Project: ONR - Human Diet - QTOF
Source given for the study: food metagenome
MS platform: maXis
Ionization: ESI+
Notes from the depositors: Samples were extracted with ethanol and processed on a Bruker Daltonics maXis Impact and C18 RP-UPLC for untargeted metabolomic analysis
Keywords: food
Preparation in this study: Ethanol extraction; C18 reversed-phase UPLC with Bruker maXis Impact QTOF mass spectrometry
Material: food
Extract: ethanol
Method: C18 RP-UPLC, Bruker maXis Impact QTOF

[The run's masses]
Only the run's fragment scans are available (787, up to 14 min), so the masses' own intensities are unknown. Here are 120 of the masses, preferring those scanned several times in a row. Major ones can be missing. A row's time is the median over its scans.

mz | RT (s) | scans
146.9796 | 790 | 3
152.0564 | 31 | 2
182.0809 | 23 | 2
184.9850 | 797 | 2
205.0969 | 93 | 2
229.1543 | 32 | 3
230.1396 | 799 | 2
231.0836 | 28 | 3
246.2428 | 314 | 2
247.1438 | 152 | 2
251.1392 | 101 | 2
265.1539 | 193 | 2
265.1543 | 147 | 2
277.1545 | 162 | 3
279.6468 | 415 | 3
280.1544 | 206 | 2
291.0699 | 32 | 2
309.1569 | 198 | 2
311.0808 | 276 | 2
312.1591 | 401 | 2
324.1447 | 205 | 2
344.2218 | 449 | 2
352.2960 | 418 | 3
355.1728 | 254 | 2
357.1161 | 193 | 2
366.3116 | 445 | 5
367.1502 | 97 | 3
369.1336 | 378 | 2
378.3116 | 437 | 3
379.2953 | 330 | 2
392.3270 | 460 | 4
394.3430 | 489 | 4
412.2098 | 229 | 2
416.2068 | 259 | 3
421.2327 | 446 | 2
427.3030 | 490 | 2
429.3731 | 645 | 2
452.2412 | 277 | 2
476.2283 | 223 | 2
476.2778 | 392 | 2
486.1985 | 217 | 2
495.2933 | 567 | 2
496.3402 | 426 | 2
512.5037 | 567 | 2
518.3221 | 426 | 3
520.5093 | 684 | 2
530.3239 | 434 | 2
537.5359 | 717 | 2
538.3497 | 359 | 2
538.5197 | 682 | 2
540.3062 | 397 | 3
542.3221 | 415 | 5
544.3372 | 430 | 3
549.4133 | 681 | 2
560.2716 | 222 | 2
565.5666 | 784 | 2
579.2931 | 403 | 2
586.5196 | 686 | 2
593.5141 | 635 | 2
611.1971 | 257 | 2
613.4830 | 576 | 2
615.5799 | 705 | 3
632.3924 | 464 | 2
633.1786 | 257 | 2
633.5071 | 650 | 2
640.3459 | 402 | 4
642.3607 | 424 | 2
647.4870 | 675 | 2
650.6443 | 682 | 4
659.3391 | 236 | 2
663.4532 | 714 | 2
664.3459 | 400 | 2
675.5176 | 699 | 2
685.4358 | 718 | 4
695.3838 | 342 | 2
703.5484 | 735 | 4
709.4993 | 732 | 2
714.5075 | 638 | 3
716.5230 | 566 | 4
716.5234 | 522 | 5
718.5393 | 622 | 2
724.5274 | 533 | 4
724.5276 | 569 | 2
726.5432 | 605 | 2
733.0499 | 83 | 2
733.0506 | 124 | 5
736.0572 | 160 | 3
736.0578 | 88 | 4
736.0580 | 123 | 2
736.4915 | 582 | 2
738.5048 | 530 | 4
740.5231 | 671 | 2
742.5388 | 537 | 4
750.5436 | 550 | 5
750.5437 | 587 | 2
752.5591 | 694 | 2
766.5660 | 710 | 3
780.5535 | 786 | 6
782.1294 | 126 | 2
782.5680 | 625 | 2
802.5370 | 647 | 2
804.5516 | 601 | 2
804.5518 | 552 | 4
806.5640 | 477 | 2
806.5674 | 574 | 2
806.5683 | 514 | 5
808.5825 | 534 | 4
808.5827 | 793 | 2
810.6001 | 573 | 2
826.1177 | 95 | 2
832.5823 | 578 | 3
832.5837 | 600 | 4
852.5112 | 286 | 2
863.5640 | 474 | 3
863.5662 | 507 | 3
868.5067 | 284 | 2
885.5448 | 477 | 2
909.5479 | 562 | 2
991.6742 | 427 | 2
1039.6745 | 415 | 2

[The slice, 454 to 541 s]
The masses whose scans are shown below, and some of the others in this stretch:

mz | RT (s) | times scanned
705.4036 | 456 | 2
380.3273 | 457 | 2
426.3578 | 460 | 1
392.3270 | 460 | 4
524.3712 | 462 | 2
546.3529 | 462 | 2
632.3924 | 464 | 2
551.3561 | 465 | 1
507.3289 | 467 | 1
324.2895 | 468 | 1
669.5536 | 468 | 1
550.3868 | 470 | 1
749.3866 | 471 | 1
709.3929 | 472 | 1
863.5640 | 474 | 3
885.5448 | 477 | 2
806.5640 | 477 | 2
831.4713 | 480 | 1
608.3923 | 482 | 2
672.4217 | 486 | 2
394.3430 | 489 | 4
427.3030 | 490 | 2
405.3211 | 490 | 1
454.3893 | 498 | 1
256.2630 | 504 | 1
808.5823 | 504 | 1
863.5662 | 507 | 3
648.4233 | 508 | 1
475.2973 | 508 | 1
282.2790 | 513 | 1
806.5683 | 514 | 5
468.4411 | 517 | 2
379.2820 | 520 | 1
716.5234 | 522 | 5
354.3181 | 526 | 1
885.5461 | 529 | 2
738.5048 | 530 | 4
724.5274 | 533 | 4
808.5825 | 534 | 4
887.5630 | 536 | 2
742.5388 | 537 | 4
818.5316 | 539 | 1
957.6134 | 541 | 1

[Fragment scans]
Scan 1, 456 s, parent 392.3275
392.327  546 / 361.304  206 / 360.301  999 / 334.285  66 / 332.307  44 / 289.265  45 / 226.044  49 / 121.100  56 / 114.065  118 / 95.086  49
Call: Mass differences fit CH4O to 360.301. By mass alone: 114.065 C4H8N3O+. Formula candidates: C23H42N3O2+ 0.14. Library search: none.

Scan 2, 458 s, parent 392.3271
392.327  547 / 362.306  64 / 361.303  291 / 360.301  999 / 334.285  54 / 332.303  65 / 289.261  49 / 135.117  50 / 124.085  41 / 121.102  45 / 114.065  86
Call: Mass differences fit CH4O to 360.301. By mass alone: 114.065 C4H8N3O+. Formula candidates: C23H42N3O2+ 0.26. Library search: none.

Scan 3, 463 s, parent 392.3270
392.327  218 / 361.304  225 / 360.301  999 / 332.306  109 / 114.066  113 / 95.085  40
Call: Mass differences fit CH4O to 360.301, C2H4O2 to 332.306. Formula candidates: C23H42N3O2+ 0.38. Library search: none.

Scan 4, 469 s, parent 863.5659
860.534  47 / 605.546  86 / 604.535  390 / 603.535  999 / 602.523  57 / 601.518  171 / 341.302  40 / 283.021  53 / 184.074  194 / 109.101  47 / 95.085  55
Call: C45H84O13P+; most likely C45H83O13P as [M+H]+. No structure assigned.

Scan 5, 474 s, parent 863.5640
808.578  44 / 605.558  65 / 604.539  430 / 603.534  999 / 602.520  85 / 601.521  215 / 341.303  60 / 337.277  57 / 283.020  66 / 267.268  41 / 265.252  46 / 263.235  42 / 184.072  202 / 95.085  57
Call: Assigned product ions: 603.534 C39H71O4+, 341.303 C21H41O3+, 283.020 C8H12O9P+. C45H84O13P+; most likely C45H83O13P as [M+H]+. No structure assigned. Likely class: Glycerophospholipids.

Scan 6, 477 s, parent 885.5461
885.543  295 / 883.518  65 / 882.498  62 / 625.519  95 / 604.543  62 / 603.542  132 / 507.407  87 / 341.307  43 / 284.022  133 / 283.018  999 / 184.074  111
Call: Appears at about the same time as scan 4, and together they fit one molecule, C45H83O13P, as [M+H]+ there and [M+Na]+ here. Lipid PI 36:2 (C45H83O13P, [M+Na]+); chains and positions are not fixed.

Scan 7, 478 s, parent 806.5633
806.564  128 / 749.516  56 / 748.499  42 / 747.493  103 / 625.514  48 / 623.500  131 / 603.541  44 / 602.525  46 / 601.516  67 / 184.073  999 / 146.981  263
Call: Tentative composition C44H82NNaO8P+. This scan alone may not settle the call.

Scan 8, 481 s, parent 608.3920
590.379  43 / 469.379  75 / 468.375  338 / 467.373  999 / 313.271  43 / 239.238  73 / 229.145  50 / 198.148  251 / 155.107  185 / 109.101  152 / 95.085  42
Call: Mass differences fit C2H8NO4P to 467.373. Fragment formulas: 467.373 C28H51O5+, 198.148 C11H20NO2+, 155.107 C9H15O2+, 109.101 C8H13+. Likely the lipid PE 25:1;O (C30H58NO9P, [M+H]+).

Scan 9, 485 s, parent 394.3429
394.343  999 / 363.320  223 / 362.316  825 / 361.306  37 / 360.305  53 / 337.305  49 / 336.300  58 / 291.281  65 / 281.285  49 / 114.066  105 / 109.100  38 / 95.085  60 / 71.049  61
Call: Mass differences fit CH4O to 362.316. By mass alone: 114.066 C4H8N3O+, 71.049 C4H7O+. Formula candidates: C23H44N3O2+ 0.38. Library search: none.

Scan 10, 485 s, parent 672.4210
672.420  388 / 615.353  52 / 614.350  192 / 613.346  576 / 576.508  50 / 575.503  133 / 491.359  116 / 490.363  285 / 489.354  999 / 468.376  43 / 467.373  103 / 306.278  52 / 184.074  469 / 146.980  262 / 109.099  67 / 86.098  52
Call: Assigned ions: 613.346 C30H55NaO9P+, 489.354 C28H50NaO5+, 467.373 C28H51O5+. Lipid PC 25:1;O (C33H64NO9P, [M+Na]+); chains and positions are not fixed.

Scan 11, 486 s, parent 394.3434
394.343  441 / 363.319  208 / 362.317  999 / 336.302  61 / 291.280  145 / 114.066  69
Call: Mass differences fit CH4O to 362.317. By mass alone: 114.066 C4H8N3O+. No formula scored well. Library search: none.

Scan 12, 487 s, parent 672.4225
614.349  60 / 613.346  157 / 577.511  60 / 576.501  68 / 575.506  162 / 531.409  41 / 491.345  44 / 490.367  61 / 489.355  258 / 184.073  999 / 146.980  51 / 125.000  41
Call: Peaks explained: 613.346 C30H55NaO9P+, 491.345 C24H53NaO6P+. Tentative composition C33H64NNaO9P+.

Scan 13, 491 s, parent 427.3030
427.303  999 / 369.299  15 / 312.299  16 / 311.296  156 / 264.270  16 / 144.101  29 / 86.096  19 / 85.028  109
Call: By mass alone: 144.101 C7H14NO2+, 86.096 C5H12N+, 85.028 C4H5O2+. No formula scored well. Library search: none.

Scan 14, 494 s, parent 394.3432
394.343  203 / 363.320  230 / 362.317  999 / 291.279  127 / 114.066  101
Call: Mass differences fit CH4O to 362.317. Formula candidates: C23H44N3O2+ 0.59. Top candidate: [M+H]+ of C23H43N3O2. If C23H44N3O2+: fragment formulas: 362.317 C22H40N3O+, 291.279 C19H35N2+. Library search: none.

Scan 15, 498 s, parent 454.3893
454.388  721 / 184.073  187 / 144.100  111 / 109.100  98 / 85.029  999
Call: Composition C27H52NO4+; not identified further. Likely class: Fatty Acyls.

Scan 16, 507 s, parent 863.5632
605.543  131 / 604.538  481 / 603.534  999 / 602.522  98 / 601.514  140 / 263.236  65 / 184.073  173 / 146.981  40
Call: C45H84O13P+; most likely C45H83O13P as [M+H]+. No structure assigned. Likely class: Glycerophospholipids.

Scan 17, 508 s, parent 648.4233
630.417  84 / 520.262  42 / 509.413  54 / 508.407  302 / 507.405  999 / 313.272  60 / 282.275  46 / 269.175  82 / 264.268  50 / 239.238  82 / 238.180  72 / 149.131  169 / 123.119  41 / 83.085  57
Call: Fragments: 507.405 C31H55O5+, 313.272 C19H37O3+, 269.175 C15H25O4+, 264.268 C18H34N+, 238.180 C14H24NO2+, 83.085 C6H11+. Composition C33H63NO9P+; not identified further. Likely class: Glycerophospholipids.

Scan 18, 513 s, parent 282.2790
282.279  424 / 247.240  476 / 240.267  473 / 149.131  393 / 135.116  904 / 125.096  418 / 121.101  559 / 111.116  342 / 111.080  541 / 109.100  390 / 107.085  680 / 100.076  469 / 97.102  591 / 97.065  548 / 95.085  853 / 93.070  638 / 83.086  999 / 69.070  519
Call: Fragments: 135.116 C10H15+, 95.085 C7H11+, 83.086 C6H11+. C18H36NO+; most likely C18H35NO as [M+H]+. No structure assigned. Likely class: Fatty Acyls.

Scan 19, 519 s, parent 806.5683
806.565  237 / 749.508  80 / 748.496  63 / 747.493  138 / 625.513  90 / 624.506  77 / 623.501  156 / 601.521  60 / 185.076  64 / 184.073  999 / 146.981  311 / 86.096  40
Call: C46H81NO8P+; most likely C46H80NO8P as [M+H]+. No structure assigned.

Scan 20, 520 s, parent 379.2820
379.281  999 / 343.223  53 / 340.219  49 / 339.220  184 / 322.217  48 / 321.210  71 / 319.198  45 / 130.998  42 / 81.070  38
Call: Composition C21H40NaO4+; not identified further. Another ion of the same compound would help confirm this.

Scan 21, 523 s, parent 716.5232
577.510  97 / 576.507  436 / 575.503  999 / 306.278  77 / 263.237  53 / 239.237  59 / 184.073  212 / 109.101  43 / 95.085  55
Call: Fragment formulas: 575.503 C37H67O4+, 306.278 C20H36NO+, 263.237 C18H31O+, 239.237 C16H31O+, 184.073 C5H15NO4P+, 95.085 C7H11+. Composition C39H75NO8P+; not identified further. Likely class: Glycerophospholipids.

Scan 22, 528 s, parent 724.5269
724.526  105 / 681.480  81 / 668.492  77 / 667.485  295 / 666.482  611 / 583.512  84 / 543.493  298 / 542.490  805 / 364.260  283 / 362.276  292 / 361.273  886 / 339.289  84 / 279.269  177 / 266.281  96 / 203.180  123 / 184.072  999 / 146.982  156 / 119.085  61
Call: Fragment formulas: 361.273 C23H37O3+, 184.072 C5H15NO4P+. Composition C41H75NO7P+; not identified further. Likely class: Glycerophospholipids.

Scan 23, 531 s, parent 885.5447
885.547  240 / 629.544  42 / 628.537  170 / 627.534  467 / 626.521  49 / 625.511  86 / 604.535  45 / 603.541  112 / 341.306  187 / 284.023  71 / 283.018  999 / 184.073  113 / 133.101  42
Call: Peaks explained: 341.306 C21H41O3+, 283.018 C6H13NaO9P+, 133.101 C10H13+. Lipid PI 36:2 (C45H83O13P, [M+Na]+); chains and positions are not fixed.

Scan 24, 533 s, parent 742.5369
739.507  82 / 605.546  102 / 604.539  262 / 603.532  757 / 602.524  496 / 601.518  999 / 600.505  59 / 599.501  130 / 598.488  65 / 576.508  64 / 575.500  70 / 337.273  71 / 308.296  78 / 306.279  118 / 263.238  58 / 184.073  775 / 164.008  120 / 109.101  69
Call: Composition C41H77NO8P+; not identified further.

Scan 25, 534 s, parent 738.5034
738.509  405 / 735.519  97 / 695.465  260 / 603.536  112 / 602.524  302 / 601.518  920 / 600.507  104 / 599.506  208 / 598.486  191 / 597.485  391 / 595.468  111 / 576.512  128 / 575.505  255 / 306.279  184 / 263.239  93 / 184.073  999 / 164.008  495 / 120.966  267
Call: Mass differences fit C2H8NO4P to 597.485. Tentative composition C39H74NNaO8P+. Likely class: Glycerophospholipids.

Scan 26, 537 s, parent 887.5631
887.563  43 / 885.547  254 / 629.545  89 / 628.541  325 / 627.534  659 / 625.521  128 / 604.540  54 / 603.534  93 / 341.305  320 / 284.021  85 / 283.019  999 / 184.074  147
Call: C45H85NaO13P+; most likely C45H85O13P as [M+Na]+. No structure assigned. Likely class: Glycerophospholipids. This scan alone may not settle the call.

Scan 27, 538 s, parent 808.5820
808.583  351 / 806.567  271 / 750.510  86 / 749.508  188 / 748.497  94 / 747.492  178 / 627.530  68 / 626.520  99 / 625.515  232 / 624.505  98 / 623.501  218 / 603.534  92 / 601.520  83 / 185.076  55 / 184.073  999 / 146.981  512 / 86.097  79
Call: Composition C44H84NNaO8P+; not identified further. Likely class: Glycerophospholipids. Another ion of the same compound would help confirm this.

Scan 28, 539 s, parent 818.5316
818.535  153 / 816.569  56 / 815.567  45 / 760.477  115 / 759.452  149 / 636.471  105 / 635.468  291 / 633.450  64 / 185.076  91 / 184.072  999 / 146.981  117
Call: Tentative composition C44H78NNaO9P+.

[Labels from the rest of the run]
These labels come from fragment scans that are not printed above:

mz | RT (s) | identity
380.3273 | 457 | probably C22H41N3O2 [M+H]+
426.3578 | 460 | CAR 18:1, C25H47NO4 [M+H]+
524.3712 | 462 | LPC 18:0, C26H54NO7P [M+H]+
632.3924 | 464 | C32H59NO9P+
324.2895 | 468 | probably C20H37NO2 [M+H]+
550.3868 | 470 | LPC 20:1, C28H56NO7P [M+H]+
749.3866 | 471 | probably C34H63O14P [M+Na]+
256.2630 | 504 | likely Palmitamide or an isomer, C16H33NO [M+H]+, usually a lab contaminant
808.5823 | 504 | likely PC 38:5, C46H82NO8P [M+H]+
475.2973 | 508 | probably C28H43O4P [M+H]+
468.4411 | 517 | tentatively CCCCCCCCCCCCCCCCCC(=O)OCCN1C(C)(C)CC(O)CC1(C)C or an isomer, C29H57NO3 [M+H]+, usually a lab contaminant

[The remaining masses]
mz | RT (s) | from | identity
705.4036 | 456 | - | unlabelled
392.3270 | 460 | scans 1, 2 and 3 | unlabelled
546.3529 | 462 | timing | probably [M+Na]+ of the molecule that gives 524.3712 (LPC 18:0)
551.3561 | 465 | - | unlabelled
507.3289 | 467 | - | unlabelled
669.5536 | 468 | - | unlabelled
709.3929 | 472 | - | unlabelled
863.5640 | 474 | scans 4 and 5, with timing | probably [M+H]+ of the molecule that gives 885.5448 (PI 36:2)
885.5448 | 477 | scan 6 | PI 36:2, C45H83O13P [M+Na]+
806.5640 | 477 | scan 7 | tentatively C44H82NNaO8P+
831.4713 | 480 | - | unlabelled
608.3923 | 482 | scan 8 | likely PE 25:1;O, C30H58NO9P [M+H]+
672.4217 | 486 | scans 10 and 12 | PC 25:1;O, C33H64NO9P [M+Na]+
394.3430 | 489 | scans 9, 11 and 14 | unlabelled
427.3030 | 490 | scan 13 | unlabelled
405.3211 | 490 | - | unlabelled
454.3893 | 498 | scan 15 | C27H52NO4+
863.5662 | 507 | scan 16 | probably C45H83O13P [M+H]+
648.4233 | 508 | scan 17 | C33H63NO9P+
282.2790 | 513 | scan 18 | probably C18H35NO [M+H]+
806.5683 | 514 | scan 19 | probably C46H80NO8P [M+H]+
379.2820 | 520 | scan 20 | probably C21H40NaO4+
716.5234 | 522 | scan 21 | C39H75NO8P+
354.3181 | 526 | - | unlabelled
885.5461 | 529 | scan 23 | PI 36:2, C45H83O13P [M+Na]+
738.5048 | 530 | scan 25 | tentatively C39H74NNaO8P+
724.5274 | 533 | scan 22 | C41H75NO7P+
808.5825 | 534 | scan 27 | probably C44H84NNaO8P+
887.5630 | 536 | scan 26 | probably C45H85O13P [M+Na]+
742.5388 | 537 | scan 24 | C41H77NO8P+
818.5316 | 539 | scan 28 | tentatively C44H78NNaO9P+
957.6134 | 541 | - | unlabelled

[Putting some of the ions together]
- At 462 s, 2 masses probably come from one molecule, LPC 18:0 (C26H54NO7P): 524.3712 [M+H]+ and 546.3529 [M+Na]+.
- At 477 s, 2 masses probably come from one molecule, PI 36:2 (C45H83O13P): 885.5448 [M+Na]+ and 863.5640 [M+H]+.